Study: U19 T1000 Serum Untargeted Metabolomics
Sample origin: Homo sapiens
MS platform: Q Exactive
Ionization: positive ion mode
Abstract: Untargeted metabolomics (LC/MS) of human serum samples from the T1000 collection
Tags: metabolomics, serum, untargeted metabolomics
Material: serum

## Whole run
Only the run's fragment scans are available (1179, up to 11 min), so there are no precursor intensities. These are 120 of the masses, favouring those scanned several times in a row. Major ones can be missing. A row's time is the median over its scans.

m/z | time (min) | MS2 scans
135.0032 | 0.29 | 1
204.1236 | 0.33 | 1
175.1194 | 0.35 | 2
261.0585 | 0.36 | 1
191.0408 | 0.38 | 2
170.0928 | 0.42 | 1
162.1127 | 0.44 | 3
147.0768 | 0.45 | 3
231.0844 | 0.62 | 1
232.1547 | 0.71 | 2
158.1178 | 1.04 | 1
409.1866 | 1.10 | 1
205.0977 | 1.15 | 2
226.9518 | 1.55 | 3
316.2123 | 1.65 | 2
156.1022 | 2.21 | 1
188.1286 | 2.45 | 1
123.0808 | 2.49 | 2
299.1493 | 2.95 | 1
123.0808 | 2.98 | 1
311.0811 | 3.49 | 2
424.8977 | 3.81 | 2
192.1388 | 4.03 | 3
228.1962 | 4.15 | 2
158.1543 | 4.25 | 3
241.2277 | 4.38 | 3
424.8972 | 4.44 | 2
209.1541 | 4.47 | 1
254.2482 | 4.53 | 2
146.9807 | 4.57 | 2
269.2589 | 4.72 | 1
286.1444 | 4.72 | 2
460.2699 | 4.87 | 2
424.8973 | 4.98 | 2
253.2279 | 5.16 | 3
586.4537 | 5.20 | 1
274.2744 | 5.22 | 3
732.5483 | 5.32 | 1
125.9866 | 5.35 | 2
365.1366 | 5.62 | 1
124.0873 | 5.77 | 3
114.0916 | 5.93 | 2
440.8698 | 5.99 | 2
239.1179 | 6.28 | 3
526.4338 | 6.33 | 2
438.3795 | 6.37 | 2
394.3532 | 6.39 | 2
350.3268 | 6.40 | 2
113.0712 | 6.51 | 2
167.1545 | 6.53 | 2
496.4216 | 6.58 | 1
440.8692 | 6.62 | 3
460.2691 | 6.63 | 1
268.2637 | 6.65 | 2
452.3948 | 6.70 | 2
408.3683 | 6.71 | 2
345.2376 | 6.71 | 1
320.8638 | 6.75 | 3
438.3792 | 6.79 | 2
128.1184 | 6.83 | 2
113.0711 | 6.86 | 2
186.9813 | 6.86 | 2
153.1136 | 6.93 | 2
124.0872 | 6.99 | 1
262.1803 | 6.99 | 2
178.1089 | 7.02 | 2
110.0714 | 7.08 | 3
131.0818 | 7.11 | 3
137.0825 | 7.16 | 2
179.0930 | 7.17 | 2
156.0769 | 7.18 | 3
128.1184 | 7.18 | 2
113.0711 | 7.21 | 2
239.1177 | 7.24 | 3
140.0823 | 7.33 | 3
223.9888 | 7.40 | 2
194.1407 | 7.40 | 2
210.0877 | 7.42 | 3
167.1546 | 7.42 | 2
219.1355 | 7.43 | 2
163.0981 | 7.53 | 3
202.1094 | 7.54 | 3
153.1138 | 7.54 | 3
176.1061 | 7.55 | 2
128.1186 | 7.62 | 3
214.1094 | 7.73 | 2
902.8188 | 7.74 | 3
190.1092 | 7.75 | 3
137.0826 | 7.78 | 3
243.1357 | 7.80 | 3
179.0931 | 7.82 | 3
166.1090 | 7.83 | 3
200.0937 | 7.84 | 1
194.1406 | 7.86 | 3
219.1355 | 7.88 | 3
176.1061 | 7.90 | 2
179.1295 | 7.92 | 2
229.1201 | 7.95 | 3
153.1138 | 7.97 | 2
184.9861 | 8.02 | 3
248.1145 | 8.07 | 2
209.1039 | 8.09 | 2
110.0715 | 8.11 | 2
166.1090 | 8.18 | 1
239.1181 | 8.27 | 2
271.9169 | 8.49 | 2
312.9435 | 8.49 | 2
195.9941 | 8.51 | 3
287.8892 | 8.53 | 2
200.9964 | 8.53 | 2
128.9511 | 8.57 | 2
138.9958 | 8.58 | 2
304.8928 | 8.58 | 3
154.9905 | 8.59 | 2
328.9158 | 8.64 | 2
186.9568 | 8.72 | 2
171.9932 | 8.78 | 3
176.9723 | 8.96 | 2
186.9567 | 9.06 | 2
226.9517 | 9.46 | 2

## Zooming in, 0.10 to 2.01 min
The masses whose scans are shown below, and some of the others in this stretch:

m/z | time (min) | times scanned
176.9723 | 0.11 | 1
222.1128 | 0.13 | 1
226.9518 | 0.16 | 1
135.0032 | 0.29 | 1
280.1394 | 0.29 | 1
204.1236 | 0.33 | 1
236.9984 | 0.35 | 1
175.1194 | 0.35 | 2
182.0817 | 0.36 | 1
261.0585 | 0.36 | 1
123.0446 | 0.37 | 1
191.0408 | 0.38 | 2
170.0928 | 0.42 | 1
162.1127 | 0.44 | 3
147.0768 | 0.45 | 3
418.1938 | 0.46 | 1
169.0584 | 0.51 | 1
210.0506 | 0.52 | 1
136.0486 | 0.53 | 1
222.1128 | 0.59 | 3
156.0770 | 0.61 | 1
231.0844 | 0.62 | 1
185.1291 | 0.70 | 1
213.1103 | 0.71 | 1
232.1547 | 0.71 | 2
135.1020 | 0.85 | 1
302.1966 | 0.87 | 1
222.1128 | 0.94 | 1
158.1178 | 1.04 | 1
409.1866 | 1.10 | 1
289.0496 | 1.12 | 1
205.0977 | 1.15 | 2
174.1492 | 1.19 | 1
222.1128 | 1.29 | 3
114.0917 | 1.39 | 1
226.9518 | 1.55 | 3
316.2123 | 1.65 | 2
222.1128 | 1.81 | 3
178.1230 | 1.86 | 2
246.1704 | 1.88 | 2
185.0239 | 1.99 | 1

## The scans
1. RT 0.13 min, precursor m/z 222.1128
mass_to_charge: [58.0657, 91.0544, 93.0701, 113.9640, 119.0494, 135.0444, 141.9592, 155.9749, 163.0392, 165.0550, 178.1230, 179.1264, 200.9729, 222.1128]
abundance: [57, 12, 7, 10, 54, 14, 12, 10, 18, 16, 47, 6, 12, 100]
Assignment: Ion formula C12H16NO3+; adduct and structure open. Estimated probability 1.00.
Peak formulas, by exact mass:
58.0657: C3H8N+ (loss of C9H8O3)
91.0544: C7H7+ (loss of C5H9NO3)
93.0701: C7H9+ (loss of C5H7NO3)
119.0494: C8H7O+ (loss of C4H9NO2)
135.0444: C8H7O2+ (loss of C4H9NO)
163.0392: C9H7O3+ (loss of C3H9N)
165.0550: C9H9O3+ (loss of C3H7N)
178.1230: C11H16NO+ (loss of CO2)
222.1128: C12H16NO3+ precursor

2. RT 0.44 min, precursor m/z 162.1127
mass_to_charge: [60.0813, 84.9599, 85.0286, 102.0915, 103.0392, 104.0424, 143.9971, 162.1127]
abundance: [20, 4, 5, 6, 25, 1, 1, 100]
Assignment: Ion formula C7H16NO3+; adduct and structure open. Estimated probability 1.00.
Peak formulas, by exact mass:
60.0813: C3H10N+ (loss of C4H6O3)
85.0286: C4H5O2+
102.0915: C5H12NO+ (loss of C2H4O2)
103.0392: C4H7O3+ (loss of C3H9N)
162.1127: C7H16NO3+ precursor

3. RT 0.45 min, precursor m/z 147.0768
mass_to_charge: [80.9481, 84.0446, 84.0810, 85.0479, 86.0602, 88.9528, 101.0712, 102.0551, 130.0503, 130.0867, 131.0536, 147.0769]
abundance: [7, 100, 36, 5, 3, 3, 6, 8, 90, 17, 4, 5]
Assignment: Putatively Glutamine (C5H10N2O3, [M+H]+): N=C(O)CCC(N)C(=O)O. (Organic acids and derivatives > Carboxylic acids and derivatives).
Peak formulas, by exact mass:
84.0446: C4H6NO+ (loss of CH5NO2)
101.0712: C4H9N2O+ (loss of CH2O2)
102.0551: C4H8NO2+ (loss of CH3NO)
130.0503: C5H8NO3+ (loss of NH3)
147.0769: C5H11N2O3+ precursor

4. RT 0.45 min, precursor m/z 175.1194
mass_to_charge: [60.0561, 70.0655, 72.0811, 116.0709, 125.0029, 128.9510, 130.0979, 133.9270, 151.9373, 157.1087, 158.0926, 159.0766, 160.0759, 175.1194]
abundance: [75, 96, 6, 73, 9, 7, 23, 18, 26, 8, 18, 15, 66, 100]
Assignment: Level 3: C6H14N4O2 | [M+H]+ | Arginine or isomer | N=C(N)NCCCC(N)C(=O)O. (Organic acids and derivatives / Carboxylic acids and derivatives).
Peak formulas, by exact mass:
70.0655: C4H8N+ (loss of C2H7N3O2)
72.0811: C4H10N+ (loss of C2H5N3O2)
116.0709: C5H10NO2+ (loss of CH5N3)
130.0979: C5H12N3O+ (loss of CH3NO)
157.1087: C6H13N4O+ (loss of H2O)
158.0926: C6H12N3O2+ (loss of NH3)
175.1194: C6H15N4O2+ precursor

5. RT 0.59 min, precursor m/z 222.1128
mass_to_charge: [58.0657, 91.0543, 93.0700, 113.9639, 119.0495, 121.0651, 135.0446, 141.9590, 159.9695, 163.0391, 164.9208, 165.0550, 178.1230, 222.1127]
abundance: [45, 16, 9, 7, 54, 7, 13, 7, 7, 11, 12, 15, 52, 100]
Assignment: Ion formula C12H16NO3+; adduct and structure open. Estimated probability 1.00.
Peak formulas, by exact mass:
58.0657: C3H8N+ (loss of C9H8O3)
91.0543: C7H7+ (loss of C5H9NO3)
93.0700: C7H9+ (loss of C5H7NO3)
119.0495: C8H7O+ (loss of C4H9NO2)
121.0651: C8H9O+ (loss of C4H7NO2)
135.0446: C8H7O2+ (loss of C4H9NO)
163.0391: C9H7O3+ (loss of C3H9N)
165.0550: C9H9O3+ (loss of C3H7N)
178.1230: C11H16NO+ (loss of CO2)
222.1127: C12H16NO3+ precursor

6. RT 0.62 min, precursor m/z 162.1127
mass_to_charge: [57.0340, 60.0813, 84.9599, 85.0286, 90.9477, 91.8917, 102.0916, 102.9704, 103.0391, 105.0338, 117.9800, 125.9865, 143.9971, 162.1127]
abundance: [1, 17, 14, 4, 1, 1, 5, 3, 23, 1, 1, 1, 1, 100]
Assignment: Ion formula C7H16NO3+; adduct and structure open. Estimated probability 1.00. Likely class: Organonitrogen compounds.
Peak formulas, by exact mass:
60.0813: C3H10N+ (loss of C4H6O3)
85.0286: C4H5O2+
102.0916: C5H12NO+ (loss of C2H4O2)
103.0391: C4H7O3+ (loss of C3H9N)
162.1127: C7H16NO3+ precursor

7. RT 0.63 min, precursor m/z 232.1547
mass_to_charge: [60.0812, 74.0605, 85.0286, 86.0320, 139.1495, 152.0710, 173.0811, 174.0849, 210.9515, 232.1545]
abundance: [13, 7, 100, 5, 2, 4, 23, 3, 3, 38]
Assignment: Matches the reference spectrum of CAR 4:0: C11H21NO4, ion [M+H]+. Class: acylcarnitine.
Peak formulas, by exact mass:
60.0812: C3H10N+ (loss of C8H12O4)
85.0286: C4H5O2+ (loss of C7H17NO2)
173.0811: C8H13O4+ (loss of C3H9N)
232.1545: C11H22NO4+ precursor

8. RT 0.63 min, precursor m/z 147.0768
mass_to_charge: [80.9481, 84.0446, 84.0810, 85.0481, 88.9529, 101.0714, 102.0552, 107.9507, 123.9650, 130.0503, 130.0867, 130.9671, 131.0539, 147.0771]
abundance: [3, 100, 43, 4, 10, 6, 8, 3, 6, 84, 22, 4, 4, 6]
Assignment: [M+H]+ of C5H10N2O3: Glutamine, NC(=O)CCC(N)C(=O)O. Estimated probability 0.95. Likely class: Carboxylic acids and derivatives.
Chance of each structure for C5H10N2O3 [M+H]+:
Glutamine, NC(=O)CCC(N)C(=O)O 0.95
something else 0.05
Peak formulas, by exact mass:
84.0446: C4H6NO+ (loss of CH5NO2)
101.0714: C4H9N2O+ (loss of CH2O2)
102.0552: C4H8NO2+ (loss of CH3NO)
130.0503: C5H8NO3+ (loss of NH3)
147.0771: C5H11N2O3+ precursor

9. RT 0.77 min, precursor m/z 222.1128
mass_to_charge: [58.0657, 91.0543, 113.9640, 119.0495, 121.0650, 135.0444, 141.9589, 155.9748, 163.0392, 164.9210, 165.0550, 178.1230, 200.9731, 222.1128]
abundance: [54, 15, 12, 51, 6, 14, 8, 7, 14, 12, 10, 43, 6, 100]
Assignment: Ion formula C12H16NO3+; adduct and structure open. Estimated probability 1.00.
Peak formulas, by exact mass:
58.0657: C3H8N+ (loss of C9H8O3)
91.0543: C7H7+ (loss of C5H9NO3)
119.0495: C8H7O+ (loss of C4H9NO2)
121.0650: C8H9O+ (loss of C4H7NO2)
135.0444: C8H7O2+ (loss of C4H9NO)
163.0392: C9H7O3+ (loss of C3H9N)
165.0550: C9H9O3+ (loss of C3H7N)
178.1230: C11H16NO+ (loss of CO2)
222.1128: C12H16NO3+ precursor

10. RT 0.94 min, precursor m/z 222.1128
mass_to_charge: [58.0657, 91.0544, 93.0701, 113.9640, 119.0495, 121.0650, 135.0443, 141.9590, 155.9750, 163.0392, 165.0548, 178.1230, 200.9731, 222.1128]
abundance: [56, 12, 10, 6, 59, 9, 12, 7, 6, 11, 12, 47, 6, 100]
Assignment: Ion formula C12H16NO3+; adduct and structure open. Estimated probability 1.00.
Peak formulas, by exact mass:
58.0657: C3H8N+ (loss of C9H8O3)
91.0544: C7H7+ (loss of C5H9NO3)
93.0701: C7H9+ (loss of C5H7NO3)
119.0495: C8H7O+ (loss of C4H9NO2)
121.0650: C8H9O+ (loss of C4H7NO2)
135.0443: C8H7O2+ (loss of C4H9NO)
163.0392: C9H7O3+ (loss of C3H9N)
165.0548: C9H9O3+ (loss of C3H7N)
178.1230: C11H16NO+ (loss of CO2)
222.1128: C12H16NO3+ precursor

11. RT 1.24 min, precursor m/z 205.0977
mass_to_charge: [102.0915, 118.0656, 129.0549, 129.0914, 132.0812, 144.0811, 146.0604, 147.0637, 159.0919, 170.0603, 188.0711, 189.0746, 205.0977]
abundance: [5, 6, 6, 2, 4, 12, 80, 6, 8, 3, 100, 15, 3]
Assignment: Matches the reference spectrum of Tryptophan. Formula C11H12N2O2, ion [M+H]+, structure NC(Cc1c[nH]c2ccccc12)C(=O)O. The spectrum does not separate it from O=C(O)CNCc1c[nH]c2ccccc12. Class: Organoheterocyclic compounds / Indoles and derivatives.
Peak formulas, by exact mass:
118.0656: C8H8N+ (loss of C3H5NO2)
132.0812: C9H10N+ (loss of C2H3NO2)
144.0811: C10H10N+ (loss of CH3NO2)
146.0604: C9H8NO+ (loss of C2H5NO)
159.0919: C10H11N2+ (loss of CH2O2)
170.0603: C11H8NO+ (loss of H2O + NH3)
188.0711: C11H10NO2+ (loss of NH3)
205.0977: C11H13N2O2+ precursor

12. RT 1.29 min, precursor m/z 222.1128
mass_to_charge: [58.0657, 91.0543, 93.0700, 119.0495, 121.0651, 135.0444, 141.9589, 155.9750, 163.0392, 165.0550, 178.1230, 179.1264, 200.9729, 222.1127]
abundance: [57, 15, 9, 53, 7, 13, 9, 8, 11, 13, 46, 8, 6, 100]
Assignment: Ion formula C12H16NO3+; adduct and structure open. Estimated probability 1.00.
Peak formulas, by exact mass:
58.0657: C3H8N+ (loss of C9H8O3)
91.0543: C7H7+ (loss of C5H9NO3)
93.0700: C7H9+ (loss of C5H7NO3)
119.0495: C8H7O+ (loss of C4H9NO2)
121.0651: C8H9O+ (loss of C4H7NO2)
135.0444: C8H7O2+ (loss of C4H9NO)
163.0392: C9H7O3+ (loss of C3H9N)
165.0550: C9H9O3+ (loss of C3H7N)
178.1230: C11H16NO+ (loss of CO2)
222.1127: C12H16NO3+ precursor

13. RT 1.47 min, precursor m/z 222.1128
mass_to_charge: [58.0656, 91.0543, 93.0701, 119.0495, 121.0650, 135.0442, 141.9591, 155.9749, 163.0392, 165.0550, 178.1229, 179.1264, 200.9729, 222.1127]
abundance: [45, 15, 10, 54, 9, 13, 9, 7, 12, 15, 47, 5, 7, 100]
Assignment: Ion formula C12H16NO3+; adduct and structure open. Estimated probability 1.00.
Peak formulas, by exact mass:
58.0656: C3H8N+ (loss of C9H8O3)
91.0543: C7H7+ (loss of C5H9NO3)
93.0701: C7H9+ (loss of C5H7NO3)
119.0495: C8H7O+ (loss of C4H9NO2)
121.0650: C8H9O+ (loss of C4H7NO2)
135.0442: C8H7O2+ (loss of C4H9NO)
163.0392: C9H7O3+ (loss of C3H9N)
165.0550: C9H9O3+ (loss of C3H7N)
178.1229: C11H16NO+ (loss of CO2)
222.1127: C12H16NO3+ precursor

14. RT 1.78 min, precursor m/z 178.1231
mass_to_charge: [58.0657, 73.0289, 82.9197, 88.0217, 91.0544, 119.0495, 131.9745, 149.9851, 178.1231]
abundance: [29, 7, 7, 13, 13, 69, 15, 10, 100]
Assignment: Ion formula C11H16NO+; adduct and structure open. Estimated probability 1.00.
Chance of each structure for C11H16NO [M]+:
trimethyl(phenacyl)azanium, C[N+](C)(C)CC(=O)c1ccccc1 0.26
(2-formylphenyl)methyl-trimethylazanium, C[N+](C)(C)Cc1ccccc1C=O 0.20
(3-formylphenyl)methyl-trimethylazanium, C[N+](C)(C)Cc1cccc(C=O)c1 0.13
[(E)-2-(4-hydroxyphenyl)ethenyl]-trimethylazanium, C[N+](C)(C)C=Cc1ccc(O)cc1 0.12
(4-formylphenyl)methyl-trimethylazanium, C[N+](C)(C)Cc1ccc(C=O)cc1 0.05
something else 0.24
Peak formulas, by exact mass:
58.0657: C3H8N+ (loss of C8H8O)
91.0544: C7H7+ (loss of C4H9NO)
119.0495: C8H7O+ (loss of C3H9N)
178.1231: C11H16NO+ precursor

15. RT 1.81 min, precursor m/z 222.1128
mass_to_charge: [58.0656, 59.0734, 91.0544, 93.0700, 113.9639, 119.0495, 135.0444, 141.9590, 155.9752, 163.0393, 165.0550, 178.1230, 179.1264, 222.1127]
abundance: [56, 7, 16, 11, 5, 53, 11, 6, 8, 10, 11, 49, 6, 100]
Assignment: Ion formula C12H16NO3+; adduct and structure open. Estimated probability 1.00.
Peak formulas, by exact mass:
58.0656: C3H8N+ (loss of C9H8O3)
91.0544: C7H7+ (loss of C5H9NO3)
93.0700: C7H9+ (loss of C5H7NO3)
119.0495: C8H7O+ (loss of C4H9NO2)
135.0444: C8H7O2+ (loss of C4H9NO)
163.0393: C9H7O3+ (loss of C3H9N)
165.0550: C9H9O3+ (loss of C3H7N)
178.1230: C11H16NO+ (loss of CO2)
222.1127: C12H16NO3+ precursor

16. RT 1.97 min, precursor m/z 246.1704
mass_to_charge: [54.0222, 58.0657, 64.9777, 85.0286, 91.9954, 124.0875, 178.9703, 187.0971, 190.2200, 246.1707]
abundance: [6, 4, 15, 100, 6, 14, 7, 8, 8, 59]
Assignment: Ion formula C12H24NO4+; adduct and structure open. Estimated probability 0.99.
Peak formulas, by exact mass:
58.0657: C3H8N+ (loss of C9H16O4)
85.0286: C4H5O2+ (loss of C8H19NO2)
187.0971: C9H15O4+ (loss of C3H9N)
246.1707: C12H24NO4+ precursor

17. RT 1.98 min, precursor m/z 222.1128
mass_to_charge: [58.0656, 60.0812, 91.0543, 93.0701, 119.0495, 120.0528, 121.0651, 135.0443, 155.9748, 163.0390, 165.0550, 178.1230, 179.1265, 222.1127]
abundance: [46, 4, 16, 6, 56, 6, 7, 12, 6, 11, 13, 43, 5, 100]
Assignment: Ion formula C12H16NO3+; adduct and structure open. Estimated probability 1.00.
Peak formulas, by exact mass:
58.0656: C3H8N+ (loss of C9H8O3)
60.0812: C3H10N+ (loss of C9H6O3)
91.0543: C7H7+ (loss of C5H9NO3)
93.0701: C7H9+ (loss of C5H7NO3)
119.0495: C8H7O+ (loss of C4H9NO2)
121.0651: C8H9O+ (loss of C4H7NO2)
135.0443: C8H7O2+ (loss of C4H9NO)
163.0390: C9H7O3+ (loss of C3H9N)
165.0550: C9H9O3+ (loss of C3H7N)
178.1230: C11H16NO+ (loss of CO2)
222.1127: C12H16NO3+ precursor

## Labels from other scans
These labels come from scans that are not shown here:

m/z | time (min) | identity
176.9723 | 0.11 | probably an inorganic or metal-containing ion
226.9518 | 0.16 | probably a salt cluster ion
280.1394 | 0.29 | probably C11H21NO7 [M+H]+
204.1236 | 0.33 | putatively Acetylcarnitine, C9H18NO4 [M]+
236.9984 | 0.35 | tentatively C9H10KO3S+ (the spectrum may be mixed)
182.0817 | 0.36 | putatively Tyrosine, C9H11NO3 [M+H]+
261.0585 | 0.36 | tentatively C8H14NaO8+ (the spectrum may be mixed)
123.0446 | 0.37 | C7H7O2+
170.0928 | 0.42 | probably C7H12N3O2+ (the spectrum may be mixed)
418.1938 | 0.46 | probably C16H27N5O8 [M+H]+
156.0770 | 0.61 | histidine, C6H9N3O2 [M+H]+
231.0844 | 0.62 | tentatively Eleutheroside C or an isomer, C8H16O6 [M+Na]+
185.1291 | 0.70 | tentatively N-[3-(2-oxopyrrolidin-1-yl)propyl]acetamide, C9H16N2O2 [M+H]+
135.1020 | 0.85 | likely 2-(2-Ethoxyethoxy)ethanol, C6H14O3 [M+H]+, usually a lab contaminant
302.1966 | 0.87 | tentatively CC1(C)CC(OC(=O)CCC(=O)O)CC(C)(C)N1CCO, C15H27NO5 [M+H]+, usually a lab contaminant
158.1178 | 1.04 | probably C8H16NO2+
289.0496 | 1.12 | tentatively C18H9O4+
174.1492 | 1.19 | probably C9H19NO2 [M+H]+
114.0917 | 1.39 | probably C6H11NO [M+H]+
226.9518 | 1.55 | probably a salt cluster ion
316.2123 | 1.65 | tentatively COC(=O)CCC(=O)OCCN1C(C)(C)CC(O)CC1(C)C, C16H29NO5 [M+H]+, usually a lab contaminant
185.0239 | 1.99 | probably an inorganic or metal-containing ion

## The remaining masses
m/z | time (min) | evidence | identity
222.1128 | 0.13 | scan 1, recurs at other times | C12H16NO3+ (perhaps background, or a peak's tail)
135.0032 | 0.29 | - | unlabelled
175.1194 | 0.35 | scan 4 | tentatively Arginine or an isomer, C6H14N4O2 [M+H]+
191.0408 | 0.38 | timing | probably [M+2Na-H]+ of the molecule that gives 147.0768 (putatively Glutamine)
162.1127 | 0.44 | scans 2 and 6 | C7H16NO3+
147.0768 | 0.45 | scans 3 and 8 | putatively Glutamine, C5H10N2O3 [M+H]+
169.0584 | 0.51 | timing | probably [M+Na]+ of the molecule that gives 147.0768 (putatively Glutamine)
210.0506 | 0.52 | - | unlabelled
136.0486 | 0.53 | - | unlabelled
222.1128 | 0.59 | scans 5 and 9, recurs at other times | C12H16NO3+ (perhaps background, or a peak's tail)
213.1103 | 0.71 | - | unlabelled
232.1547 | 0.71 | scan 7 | putatively CAR 4:0, C11H21NO4 [M+H]+
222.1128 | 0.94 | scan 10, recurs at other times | C12H16NO3+ (perhaps background, or a peak's tail)
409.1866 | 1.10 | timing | probably [2M+H]+ of the molecule that gives 205.0977 (putatively Tryptophan or an isomer)
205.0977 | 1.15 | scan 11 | putatively Tryptophan or an isomer, C11H12N2O2 [M+H]+
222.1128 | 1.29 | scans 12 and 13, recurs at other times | C12H16NO3+ (perhaps background, or a peak's tail)
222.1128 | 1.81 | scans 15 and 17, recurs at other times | C12H16NO3+ (perhaps background, or a peak's tail)
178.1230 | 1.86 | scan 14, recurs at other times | C11H16NO+ (perhaps background, or a peak's tail)
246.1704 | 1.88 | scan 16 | C12H24NO4+

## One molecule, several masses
- At 0.45 min, 3 masses probably come from one molecule, putatively Glutamine (C5H10N2O3): 147.0768 [M+H]+, 169.0584 [M+Na]+ and 191.0408 [M+2Na-H]+.
- At 1.15 min, 2 masses probably come from one molecule, putatively Tryptophan or an isomer (C11H12N2O2): 205.0977 [M+H]+ and 409.1866 [2M+H]+.